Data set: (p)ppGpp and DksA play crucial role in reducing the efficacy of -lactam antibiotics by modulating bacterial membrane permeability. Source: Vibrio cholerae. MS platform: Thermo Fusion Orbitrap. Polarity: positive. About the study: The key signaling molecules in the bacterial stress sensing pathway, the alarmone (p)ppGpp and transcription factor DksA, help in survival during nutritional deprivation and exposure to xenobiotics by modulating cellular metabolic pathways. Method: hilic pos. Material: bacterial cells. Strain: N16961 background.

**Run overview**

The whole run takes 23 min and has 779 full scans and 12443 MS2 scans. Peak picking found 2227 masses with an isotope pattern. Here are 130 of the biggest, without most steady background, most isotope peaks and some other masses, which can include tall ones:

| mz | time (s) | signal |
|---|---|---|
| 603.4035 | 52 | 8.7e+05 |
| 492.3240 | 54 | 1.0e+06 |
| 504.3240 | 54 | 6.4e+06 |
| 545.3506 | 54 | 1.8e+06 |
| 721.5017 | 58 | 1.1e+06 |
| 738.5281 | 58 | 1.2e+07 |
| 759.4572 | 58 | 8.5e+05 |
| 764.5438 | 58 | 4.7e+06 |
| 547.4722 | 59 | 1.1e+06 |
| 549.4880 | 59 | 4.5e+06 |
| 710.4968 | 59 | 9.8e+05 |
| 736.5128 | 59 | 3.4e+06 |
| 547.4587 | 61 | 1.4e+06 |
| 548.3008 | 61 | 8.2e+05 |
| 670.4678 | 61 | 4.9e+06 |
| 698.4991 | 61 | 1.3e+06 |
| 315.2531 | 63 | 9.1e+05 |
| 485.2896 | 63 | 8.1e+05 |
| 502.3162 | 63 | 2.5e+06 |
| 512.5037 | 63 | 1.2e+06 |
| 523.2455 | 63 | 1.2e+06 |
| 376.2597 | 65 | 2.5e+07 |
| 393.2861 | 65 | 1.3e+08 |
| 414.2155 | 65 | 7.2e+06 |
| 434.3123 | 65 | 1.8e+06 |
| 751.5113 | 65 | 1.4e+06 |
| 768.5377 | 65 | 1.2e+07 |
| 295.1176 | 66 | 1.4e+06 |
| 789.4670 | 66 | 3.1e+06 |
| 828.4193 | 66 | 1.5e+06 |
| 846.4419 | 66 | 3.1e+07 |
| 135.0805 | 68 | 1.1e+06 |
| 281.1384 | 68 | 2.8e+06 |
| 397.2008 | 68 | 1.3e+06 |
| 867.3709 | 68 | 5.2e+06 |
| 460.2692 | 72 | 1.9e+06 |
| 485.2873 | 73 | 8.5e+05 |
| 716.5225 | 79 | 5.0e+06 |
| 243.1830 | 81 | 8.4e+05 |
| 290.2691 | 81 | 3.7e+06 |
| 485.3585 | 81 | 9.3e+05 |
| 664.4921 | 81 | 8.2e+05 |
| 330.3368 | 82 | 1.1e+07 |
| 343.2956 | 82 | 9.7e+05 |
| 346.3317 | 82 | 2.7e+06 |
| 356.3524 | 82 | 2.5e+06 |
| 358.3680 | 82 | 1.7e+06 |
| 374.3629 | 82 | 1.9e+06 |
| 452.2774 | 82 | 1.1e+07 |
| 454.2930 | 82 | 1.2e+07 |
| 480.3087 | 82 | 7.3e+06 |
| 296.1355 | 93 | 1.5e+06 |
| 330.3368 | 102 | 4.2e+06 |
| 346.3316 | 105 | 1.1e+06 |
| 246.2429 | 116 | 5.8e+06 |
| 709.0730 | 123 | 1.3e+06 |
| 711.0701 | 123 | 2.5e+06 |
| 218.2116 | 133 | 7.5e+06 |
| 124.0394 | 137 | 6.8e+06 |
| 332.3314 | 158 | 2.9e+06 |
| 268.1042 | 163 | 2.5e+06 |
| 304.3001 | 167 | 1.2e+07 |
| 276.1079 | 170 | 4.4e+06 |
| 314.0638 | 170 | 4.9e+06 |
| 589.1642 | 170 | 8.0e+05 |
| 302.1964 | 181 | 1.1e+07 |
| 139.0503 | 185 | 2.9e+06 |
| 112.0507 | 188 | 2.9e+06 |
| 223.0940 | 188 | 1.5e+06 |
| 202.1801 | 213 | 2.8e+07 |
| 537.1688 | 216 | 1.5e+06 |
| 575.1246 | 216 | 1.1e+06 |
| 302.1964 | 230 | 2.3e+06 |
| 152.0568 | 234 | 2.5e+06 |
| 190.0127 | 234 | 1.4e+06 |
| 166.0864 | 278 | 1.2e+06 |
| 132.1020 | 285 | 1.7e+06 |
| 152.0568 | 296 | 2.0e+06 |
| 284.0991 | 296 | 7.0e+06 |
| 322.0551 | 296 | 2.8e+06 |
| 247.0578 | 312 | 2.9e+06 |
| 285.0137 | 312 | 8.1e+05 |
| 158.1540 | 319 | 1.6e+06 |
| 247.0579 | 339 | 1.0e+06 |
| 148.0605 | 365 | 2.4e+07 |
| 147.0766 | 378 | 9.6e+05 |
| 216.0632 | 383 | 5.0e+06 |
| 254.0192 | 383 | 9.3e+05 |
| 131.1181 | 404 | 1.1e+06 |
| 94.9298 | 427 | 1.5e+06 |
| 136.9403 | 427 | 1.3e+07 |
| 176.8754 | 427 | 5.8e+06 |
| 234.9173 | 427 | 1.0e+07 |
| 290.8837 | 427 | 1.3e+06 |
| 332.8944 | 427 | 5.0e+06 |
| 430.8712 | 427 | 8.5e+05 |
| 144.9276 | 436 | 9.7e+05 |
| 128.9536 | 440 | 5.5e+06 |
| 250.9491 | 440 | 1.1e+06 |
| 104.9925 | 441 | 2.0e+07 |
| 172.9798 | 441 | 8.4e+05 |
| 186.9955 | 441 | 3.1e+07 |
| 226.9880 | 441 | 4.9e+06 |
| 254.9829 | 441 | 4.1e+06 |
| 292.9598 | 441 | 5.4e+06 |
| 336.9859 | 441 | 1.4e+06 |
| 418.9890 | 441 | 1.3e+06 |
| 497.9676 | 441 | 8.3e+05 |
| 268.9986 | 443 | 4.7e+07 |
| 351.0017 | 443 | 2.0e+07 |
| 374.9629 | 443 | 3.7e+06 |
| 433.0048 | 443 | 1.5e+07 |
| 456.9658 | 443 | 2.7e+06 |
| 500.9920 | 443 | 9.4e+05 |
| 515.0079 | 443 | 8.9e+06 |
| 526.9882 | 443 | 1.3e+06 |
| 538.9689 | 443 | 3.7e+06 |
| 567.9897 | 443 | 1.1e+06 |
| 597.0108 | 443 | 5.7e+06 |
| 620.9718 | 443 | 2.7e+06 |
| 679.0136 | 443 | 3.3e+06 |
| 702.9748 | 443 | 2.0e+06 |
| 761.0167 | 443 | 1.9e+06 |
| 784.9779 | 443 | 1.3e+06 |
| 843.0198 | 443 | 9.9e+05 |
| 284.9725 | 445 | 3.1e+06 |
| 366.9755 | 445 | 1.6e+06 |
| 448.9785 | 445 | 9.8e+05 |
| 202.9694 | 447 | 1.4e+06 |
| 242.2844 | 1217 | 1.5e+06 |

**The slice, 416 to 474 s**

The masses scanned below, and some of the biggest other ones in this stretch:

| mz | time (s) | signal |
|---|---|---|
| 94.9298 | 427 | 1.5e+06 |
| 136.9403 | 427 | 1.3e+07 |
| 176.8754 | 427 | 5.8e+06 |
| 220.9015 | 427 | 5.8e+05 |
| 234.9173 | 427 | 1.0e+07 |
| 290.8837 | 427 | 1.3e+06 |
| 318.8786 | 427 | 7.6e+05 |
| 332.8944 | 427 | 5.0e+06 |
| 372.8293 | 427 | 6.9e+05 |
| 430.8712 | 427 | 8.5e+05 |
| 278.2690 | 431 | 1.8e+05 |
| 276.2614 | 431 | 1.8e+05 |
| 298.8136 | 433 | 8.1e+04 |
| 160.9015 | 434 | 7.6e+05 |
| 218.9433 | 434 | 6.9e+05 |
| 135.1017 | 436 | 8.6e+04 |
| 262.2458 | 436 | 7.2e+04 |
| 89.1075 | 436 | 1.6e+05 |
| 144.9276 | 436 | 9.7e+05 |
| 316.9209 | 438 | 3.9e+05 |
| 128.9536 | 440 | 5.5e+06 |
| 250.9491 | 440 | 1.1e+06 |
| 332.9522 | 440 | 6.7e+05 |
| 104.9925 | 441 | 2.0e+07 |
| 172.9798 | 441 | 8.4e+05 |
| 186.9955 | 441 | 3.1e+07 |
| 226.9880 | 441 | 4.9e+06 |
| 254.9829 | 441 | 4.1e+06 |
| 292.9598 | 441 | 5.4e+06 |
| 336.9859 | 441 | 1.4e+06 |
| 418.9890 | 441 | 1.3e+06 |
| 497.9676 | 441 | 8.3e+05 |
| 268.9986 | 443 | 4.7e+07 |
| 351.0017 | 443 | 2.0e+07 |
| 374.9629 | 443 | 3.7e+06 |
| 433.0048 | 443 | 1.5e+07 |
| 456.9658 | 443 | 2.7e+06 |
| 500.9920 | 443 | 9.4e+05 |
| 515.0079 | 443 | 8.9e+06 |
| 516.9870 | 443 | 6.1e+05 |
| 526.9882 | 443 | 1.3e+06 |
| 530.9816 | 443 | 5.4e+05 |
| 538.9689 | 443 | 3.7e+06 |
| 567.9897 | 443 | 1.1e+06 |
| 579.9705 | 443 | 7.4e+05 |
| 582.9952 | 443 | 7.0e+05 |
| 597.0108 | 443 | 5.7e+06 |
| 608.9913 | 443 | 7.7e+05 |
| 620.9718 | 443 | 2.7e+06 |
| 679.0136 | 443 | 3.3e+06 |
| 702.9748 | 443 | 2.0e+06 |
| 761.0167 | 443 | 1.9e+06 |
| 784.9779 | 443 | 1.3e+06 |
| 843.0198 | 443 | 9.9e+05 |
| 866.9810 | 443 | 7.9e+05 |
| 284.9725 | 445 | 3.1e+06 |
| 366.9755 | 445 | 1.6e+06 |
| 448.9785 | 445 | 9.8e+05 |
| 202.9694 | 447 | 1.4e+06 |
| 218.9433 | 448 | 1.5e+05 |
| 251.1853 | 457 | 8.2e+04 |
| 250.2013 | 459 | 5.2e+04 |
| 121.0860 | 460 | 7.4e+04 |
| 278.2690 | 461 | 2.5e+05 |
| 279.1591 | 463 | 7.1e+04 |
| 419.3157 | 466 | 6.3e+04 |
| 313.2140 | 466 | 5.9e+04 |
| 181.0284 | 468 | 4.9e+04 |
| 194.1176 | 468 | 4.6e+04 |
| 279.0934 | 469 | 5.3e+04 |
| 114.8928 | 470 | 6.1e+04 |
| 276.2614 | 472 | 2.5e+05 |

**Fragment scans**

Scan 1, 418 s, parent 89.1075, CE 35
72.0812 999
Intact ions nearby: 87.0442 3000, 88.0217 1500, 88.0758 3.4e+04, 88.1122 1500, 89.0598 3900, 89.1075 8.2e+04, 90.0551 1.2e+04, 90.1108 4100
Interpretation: C4H13N2+; most likely C4H12N2 as [M+H]+. No structure assigned. (p = 0.77). Likely class: Organonitrogen compounds.
Possible structures for C4H12N2 [M+H]+ (probability): Putrescine, NCCCCN: 0.08; 1,1-Dimethylethylenediamine, CN(C)CCN: 0.06; N-Ethylethylenediamine, CCNCCN: 0.05; 3-aminopropyl(methanidyl)azanium, [CH2-][NH2+]CCCN: 0.04; not listed: 0.77
Peak formulas, by exact mass: 72.0812: C4H10N+ loss of NH3

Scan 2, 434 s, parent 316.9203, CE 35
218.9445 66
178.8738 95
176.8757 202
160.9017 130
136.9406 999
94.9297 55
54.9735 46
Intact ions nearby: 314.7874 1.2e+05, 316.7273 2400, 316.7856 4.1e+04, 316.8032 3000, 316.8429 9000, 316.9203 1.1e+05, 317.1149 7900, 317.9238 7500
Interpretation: Reads as inorganic or metal-containing ion. (p = 0.80)

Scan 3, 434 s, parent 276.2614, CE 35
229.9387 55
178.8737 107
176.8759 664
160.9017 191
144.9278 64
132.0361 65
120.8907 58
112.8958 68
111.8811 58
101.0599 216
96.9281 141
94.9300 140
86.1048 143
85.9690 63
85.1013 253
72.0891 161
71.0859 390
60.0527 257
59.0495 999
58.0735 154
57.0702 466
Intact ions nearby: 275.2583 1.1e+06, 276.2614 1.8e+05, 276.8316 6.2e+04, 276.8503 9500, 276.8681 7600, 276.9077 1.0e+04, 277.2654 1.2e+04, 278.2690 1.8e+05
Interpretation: C16H35O3+; most likely C16H34O3 as [M+H]+. No structure assigned. The selected precursor is its M+1 isotope peak. (p = 0.92)

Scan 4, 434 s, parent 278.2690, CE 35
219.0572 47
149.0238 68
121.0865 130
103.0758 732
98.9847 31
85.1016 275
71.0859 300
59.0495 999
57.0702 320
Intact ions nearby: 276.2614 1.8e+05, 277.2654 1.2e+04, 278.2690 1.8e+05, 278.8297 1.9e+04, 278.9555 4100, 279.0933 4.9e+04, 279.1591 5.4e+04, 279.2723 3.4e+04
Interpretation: Tentatively 1-[2-(2-methoxyethoxy)ethoxy]decane, CCCCCCCCCCOCCOCCOC or a related isomer (C15H32O3, [M+NH4]+). (p = 0.52). Likely class: Organooxygen compounds.
Peak formulas, by exact mass: 57.0702: C4H9+; 59.0495: C3H7O+; 71.0859: C5H11+; 85.1016: C6H13+; 103.0758: C5H11O2+; 121.0865: C5H13O3+ loss of C10H23N

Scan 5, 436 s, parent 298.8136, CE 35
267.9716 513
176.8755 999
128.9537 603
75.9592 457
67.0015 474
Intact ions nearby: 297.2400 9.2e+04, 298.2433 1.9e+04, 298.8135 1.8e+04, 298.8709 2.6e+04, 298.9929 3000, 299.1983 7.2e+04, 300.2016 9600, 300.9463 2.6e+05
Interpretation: Reads as inorganic or metal-containing ion. (p = 0.65) The spectrum may be mixed.

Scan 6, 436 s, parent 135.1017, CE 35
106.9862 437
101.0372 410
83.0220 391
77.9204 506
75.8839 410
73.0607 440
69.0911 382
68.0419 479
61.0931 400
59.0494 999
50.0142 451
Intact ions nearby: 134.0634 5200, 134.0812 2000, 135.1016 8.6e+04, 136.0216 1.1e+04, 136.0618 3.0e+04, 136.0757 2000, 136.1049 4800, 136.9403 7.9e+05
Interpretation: C6H15O3+; most likely C6H14O3 as [M+H]+. No structure assigned. Much of the strong signal is not assigned to this ion.

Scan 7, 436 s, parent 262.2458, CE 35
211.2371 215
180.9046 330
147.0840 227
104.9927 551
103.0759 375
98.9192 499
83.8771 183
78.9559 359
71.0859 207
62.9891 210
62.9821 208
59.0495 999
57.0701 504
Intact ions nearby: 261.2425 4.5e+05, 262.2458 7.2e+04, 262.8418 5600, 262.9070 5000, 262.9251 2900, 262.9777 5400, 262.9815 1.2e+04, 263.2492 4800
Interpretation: The ion is C15H33O3+. The selected precursor is its M+1 isotope peak.

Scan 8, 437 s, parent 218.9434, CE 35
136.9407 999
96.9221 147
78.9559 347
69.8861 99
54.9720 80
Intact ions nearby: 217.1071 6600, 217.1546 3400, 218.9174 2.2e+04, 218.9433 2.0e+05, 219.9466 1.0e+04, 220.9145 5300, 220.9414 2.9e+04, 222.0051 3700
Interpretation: Reads as inorganic or metal-containing ion. (p = 0.80)

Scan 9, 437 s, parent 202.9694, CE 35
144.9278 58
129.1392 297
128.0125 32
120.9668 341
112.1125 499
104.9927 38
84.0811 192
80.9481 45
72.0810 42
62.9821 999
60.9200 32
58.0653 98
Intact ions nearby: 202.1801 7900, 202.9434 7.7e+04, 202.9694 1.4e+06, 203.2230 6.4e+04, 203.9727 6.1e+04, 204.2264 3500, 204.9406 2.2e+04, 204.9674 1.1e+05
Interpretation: Reads as salt cluster ion (C4H6O4Na2K+). (p = 0.95)

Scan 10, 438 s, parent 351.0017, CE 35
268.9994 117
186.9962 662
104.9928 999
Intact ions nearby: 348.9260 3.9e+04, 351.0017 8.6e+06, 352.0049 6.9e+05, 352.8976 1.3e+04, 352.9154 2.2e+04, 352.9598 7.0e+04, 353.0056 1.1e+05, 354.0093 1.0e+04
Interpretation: Reads as salt cluster ion (C8H12O8Na5+). (p = 0.97)

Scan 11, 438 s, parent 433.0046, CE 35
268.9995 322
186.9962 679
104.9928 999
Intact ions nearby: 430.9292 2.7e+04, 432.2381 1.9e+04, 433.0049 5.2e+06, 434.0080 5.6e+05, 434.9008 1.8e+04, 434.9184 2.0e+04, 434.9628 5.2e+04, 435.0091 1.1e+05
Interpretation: Reads as salt cluster ion (C10H15O10Na6+). (p = 0.87)

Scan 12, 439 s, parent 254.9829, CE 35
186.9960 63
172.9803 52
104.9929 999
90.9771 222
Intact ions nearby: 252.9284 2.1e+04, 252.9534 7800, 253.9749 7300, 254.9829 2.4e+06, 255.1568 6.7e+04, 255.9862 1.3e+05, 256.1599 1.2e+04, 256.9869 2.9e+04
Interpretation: Reads as salt cluster ion (C5H7O6Na4+). (p = 0.97)

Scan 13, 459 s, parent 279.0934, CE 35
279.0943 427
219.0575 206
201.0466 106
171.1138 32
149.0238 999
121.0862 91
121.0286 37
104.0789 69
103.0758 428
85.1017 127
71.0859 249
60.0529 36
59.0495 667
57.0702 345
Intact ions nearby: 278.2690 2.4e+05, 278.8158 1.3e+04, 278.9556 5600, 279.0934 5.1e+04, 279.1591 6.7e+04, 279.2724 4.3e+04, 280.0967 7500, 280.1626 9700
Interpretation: Best ion formula, uncertain: C18H16OP+. The spectrum may be mixed.

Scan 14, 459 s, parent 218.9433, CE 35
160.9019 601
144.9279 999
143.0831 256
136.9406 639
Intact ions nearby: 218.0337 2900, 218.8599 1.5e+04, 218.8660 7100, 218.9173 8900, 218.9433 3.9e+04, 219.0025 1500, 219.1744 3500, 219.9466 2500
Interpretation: Reads as inorganic or metal-containing ion. (p = 0.80)

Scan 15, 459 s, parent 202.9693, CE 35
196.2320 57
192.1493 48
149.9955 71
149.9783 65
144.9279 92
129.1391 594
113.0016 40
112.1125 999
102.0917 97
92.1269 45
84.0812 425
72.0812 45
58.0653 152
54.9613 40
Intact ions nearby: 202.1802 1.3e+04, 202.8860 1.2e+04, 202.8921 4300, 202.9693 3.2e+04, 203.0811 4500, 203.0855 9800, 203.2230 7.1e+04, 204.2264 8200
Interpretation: Reads as salt cluster ion (C4H6O4Na2K+). This scan alone may not settle the call. (p = 0.93) The spectrum may be mixed.

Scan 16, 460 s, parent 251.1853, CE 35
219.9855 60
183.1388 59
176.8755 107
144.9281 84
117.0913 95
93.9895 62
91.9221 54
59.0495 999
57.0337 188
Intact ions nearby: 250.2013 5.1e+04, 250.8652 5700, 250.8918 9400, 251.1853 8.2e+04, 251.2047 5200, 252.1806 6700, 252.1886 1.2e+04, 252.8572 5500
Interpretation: [M+H]+ of C12H26O5; best candidate, uncertain: Tetrapropylene glycol, CC(O)COC(C)COC(C)COC(C)CO. (p = 0.52). Likely class: Organooxygen compounds.
Possible structures for C12H26O5 [M+H]+ (probability): Tetrapropylene glycol, CC(O)COC(C)COC(C)COC(C)CO: 0.52; CC(O)COC(C)COCC(C)OCC(C)O: 0.06; 1-[2-[2-(2-hydroxypropoxy)propoxy]propoxy]propan-2-ol, CC(O)COCC(C)OCC(C)OCC(C)O: 0.05; CC(O)COCC(C)OC(C)COCC(C)O: 0.05; 3-[3-[3-(3-hydroxypropoxy)propoxy]propoxy]propan-1-ol, OCCCOCCCOCCCOCCCO: 0.05; not listed: 0.27
Peak formulas, by exact mass: 57.0337: C3H5O+; 59.0495: C3H7O+ loss of C9H20O4; 117.0913: C6H13O2+ loss of C6H14O3; 183.1388: C11H19O2+

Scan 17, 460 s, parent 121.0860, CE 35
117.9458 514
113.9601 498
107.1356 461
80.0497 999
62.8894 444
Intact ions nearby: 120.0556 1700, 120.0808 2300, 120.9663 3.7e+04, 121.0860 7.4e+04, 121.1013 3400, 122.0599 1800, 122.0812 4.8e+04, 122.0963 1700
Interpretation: Best ion formula, uncertain: C5H13O3+. Much of the strong signal is not assigned to this ion.

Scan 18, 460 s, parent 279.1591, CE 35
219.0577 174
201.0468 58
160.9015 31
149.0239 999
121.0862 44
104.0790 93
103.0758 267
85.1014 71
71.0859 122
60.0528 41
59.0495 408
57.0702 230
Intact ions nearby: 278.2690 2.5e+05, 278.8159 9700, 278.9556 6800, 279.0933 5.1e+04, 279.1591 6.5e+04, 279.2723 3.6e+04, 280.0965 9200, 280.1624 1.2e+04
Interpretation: C16H23O4+; most likely C16H22O4 as [M+H]+. No structure assigned. (p = 0.84) Likely class: Benzene and substituted derivatives. The spectrum may be mixed.
Possible structures for C16H22O4 [M+H]+ (probability): Octyl hydrogen phthalate, CCCCCCCCOC(=O)c1ccccc1C(=O)O: 0.16; Diisobutyl phthalate, CC(C)COC(=O)c1ccccc1C(=O)OCC(C)C: 0.05; Dibutyl phthalate, CCCCOC(=O)c1ccccc1C(=O)OCCCC: 0.04; not listed: 0.75
Peak formulas, by exact mass: 57.0702: C4H9+; 59.0495: C3H7O+; 71.0859: C5H11+; 85.1014: C6H13+ loss of C10H10O4; 103.0758: C5H11O2+ loss of C11H12O2; 121.0862: C5H13O3+ loss of C11H10O; 149.0239: C8H5O3+ loss of C8H18O

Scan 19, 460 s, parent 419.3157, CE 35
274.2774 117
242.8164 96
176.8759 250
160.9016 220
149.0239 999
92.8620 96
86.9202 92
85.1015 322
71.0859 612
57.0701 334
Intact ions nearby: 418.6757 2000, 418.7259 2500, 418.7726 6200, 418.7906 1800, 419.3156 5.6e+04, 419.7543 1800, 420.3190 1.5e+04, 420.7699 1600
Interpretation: Formula candidates: C26H43O4+ 0.76. Top candidate: [M+H]+ of C26H42O4. If C26H43O4+: assigned product ions: 149.0239 C8H5O3+, 85.1015 C6H13+, 71.0859 C5H11+, 57.0701 C4H9+. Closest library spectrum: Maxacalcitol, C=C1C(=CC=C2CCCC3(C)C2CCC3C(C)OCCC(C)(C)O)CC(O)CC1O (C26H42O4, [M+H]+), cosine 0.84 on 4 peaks; too weak to name it.

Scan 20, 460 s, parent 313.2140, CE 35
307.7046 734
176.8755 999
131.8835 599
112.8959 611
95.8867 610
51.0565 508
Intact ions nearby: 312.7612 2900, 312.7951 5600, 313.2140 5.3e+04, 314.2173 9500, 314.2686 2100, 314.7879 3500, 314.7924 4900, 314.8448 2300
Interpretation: The ion is C16H34KO3+. This ion alone may not settle the call. Much of the strong signal is not assigned to this ion.

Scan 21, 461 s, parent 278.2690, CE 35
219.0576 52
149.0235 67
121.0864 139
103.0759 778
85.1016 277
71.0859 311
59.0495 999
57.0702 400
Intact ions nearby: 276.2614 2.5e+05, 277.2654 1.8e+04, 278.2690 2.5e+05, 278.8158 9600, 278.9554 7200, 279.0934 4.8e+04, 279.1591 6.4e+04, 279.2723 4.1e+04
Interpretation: Tentatively 1-[2-(2-methoxyethoxy)ethoxy]decane, CCCCCCCCCCOCCOCCOC or a related isomer (C15H32O3, [M+NH4]+). (p = 0.52). Likely class: Organooxygen compounds.
Peak formulas, by exact mass: 57.0702: C4H9+; 59.0495: C3H7O+; 71.0859: C5H11+; 85.1016: C6H13+; 103.0759: C5H11O2+; 121.0864: C5H13O3+ loss of C10H23N

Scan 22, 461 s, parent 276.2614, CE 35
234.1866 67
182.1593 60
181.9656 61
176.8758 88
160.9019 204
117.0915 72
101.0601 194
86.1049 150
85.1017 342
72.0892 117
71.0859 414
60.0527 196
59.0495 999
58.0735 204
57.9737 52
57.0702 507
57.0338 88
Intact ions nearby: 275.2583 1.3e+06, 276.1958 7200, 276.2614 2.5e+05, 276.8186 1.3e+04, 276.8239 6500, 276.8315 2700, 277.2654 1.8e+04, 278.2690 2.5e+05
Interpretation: C16H35O3+; most likely C16H34O3 as [M+H]+. No structure assigned. The selected precursor is its M+1 isotope peak. (p = 0.92)

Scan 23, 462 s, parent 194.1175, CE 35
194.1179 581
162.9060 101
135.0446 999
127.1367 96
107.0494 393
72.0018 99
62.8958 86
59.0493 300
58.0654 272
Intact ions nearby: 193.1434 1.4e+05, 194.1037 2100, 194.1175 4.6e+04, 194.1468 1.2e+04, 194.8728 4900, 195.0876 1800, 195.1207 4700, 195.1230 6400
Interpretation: Tentatively (4-carboxyphenyl)methyl-trimethylazanium, C[N+](C)(C)Cc1ccc(C(=O)O)cc1 or a related isomer (C11H16NO2, [M]+). (p = 0.51).
Possible structures for C11H16NO2 [M]+ (probability): (4-carboxyphenyl)methyl-trimethylazanium, C[N+](C)(C)Cc1ccc(C(=O)O)cc1: 0.33; (3-carboxyphenyl)methyl-trimethylazanium, C[N+](C)(C)Cc1cccc(C(=O)O)c1: 0.06; not listed: 0.61
Peak formulas, by exact mass: 58.0654: C3H8N+ loss of C8H8O2; 59.0493: C3H7O+ loss of C8H9NO; 107.0494: C7H7O+ loss of C4H9NO; 135.0446: C8H7O2+ loss of C3H9N; 194.1179: precursor

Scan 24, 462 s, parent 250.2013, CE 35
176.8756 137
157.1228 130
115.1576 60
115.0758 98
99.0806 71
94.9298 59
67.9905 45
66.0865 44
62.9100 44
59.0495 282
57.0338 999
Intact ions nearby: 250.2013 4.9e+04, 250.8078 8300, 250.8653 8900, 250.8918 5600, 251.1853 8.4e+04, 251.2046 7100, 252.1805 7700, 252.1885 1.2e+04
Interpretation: Best ion formula, uncertain: C12H28NO4+. (p = 0.67).
Possible structures for C12H24O4 [M+NH4]+ (probability): C=CCOCC(C)OCC(C)OCC(C)O: 0.31; 2-[2-(2-prop-2-enoxypropoxy)propoxy]propan-1-ol, C=CCOC(C)COC(C)COC(C)CO: 0.05; not listed: 0.64
Peak formulas, by exact mass: 57.0338: C3H5O+; 59.0495: C3H7O+ loss of C9H21NO3; 99.0806: C6H11O+; 115.0758: C6H11O2+; 157.1228: C9H17O2+

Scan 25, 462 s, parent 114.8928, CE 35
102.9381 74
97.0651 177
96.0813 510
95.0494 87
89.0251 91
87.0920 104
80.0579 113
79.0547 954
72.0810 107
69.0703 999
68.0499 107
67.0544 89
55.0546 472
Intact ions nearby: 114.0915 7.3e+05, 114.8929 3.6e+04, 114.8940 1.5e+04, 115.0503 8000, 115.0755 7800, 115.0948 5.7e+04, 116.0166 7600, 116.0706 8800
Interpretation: No annotation. The spectrum may be mixed.

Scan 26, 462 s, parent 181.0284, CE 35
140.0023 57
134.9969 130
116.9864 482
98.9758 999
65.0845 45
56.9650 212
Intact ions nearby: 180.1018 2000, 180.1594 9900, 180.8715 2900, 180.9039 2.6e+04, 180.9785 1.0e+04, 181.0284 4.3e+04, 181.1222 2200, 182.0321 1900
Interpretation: Reads as inorganic or metal-containing ion. (p = 0.80)

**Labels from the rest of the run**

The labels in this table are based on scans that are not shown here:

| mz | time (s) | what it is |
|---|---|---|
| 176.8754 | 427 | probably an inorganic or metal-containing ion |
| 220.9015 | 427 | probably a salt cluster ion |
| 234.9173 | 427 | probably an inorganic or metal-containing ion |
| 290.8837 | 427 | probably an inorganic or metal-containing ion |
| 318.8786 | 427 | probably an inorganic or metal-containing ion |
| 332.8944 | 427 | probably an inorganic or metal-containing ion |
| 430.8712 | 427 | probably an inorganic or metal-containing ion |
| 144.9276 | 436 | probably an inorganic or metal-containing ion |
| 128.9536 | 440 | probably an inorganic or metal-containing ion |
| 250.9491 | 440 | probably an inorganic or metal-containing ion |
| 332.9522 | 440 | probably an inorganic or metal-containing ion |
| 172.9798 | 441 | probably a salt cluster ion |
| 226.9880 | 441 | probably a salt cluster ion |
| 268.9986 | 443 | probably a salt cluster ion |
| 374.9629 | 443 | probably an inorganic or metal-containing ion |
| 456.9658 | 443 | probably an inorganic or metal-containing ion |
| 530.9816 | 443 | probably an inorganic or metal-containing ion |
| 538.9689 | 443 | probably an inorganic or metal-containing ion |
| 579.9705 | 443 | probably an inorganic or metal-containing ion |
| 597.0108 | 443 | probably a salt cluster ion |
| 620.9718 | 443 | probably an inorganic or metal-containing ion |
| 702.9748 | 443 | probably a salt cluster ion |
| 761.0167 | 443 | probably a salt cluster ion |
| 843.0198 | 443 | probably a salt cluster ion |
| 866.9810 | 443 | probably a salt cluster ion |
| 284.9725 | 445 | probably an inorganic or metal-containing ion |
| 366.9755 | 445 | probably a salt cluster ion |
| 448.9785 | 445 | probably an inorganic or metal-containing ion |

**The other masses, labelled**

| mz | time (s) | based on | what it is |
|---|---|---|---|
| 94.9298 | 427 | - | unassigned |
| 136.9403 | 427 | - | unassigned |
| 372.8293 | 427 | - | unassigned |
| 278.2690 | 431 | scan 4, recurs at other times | tentatively 1-[2-(2-methoxyethoxy)ethoxy]decane or an isomer, C15H32O3 [M+NH4]+, usually a lab contaminant (perhaps background, or a peak's tail) |
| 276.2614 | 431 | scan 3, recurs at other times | perhaps an isotope peak of C16H35O3+ (perhaps background, or a peak's tail) |
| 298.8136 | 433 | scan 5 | probably an inorganic or metal-containing ion |
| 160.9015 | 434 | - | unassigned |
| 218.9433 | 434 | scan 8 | probably an inorganic or metal-containing ion |
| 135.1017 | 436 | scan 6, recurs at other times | probably C6H14O3 [M+H]+ (the spectrum may be mixed) (perhaps background, or a peak's tail) |
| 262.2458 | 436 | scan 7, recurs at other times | perhaps an isotope peak of C15H33O3+ (perhaps background, or a peak's tail) |
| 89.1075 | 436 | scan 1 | probably C4H12N2 [M+H]+ |
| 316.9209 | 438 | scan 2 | probably an inorganic or metal-containing ion |
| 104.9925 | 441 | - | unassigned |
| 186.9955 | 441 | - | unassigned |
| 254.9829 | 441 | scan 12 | probably a salt cluster ion |
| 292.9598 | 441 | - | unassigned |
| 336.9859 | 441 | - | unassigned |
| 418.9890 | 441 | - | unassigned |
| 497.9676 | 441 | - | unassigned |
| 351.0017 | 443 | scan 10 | probably a salt cluster ion |
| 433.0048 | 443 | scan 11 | probably a salt cluster ion |
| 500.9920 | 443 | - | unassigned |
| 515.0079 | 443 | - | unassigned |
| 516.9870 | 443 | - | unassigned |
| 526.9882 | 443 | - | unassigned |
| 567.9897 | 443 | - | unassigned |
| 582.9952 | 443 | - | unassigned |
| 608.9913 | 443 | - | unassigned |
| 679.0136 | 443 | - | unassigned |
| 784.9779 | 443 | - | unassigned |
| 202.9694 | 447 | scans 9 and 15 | probably a salt cluster ion |
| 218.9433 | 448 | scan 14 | probably an inorganic or metal-containing ion |
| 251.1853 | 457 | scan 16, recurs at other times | tentatively Tetrapropylene glycol, C12H26O5 [M+H]+, usually a lab contaminant (perhaps background, or a peak's tail) |
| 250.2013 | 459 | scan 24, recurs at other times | tentatively C12H28NO4+ (perhaps background, or a peak's tail) |
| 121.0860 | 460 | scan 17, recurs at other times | tentatively C5H13O3+ (the spectrum may be mixed) (perhaps background, or a peak's tail) |
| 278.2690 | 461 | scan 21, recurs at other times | tentatively 1-[2-(2-methoxyethoxy)ethoxy]decane or an isomer, C15H32O3 [M+NH4]+, usually a lab contaminant (perhaps background, or a peak's tail) |
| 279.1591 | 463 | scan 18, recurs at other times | probably C16H22O4 [M+H]+ (the spectrum may be mixed) (perhaps background, or a peak's tail) |
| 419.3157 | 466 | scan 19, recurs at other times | unassigned (perhaps background, or a peak's tail) |
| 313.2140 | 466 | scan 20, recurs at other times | probably C16H34KO3+ (the spectrum may be mixed) (perhaps background, or a peak's tail) |
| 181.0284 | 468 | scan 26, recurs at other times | probably an inorganic or metal-containing ion (perhaps background, or a peak's tail) |
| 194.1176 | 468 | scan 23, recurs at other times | tentatively (4-carboxyphenyl)methyl-trimethylazanium or an isomer, C11H16NO2 [M]+, usually a lab contaminant (perhaps background, or a peak's tail) |
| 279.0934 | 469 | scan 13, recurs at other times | tentatively C18H16OP+ (the spectrum may be mixed) (perhaps background, or a peak's tail) |
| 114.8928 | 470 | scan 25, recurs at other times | unassigned (perhaps background, or a peak's tail) |
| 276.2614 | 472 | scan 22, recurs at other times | perhaps an isotope peak of C16H35O3+ (perhaps background, or a peak's tail) |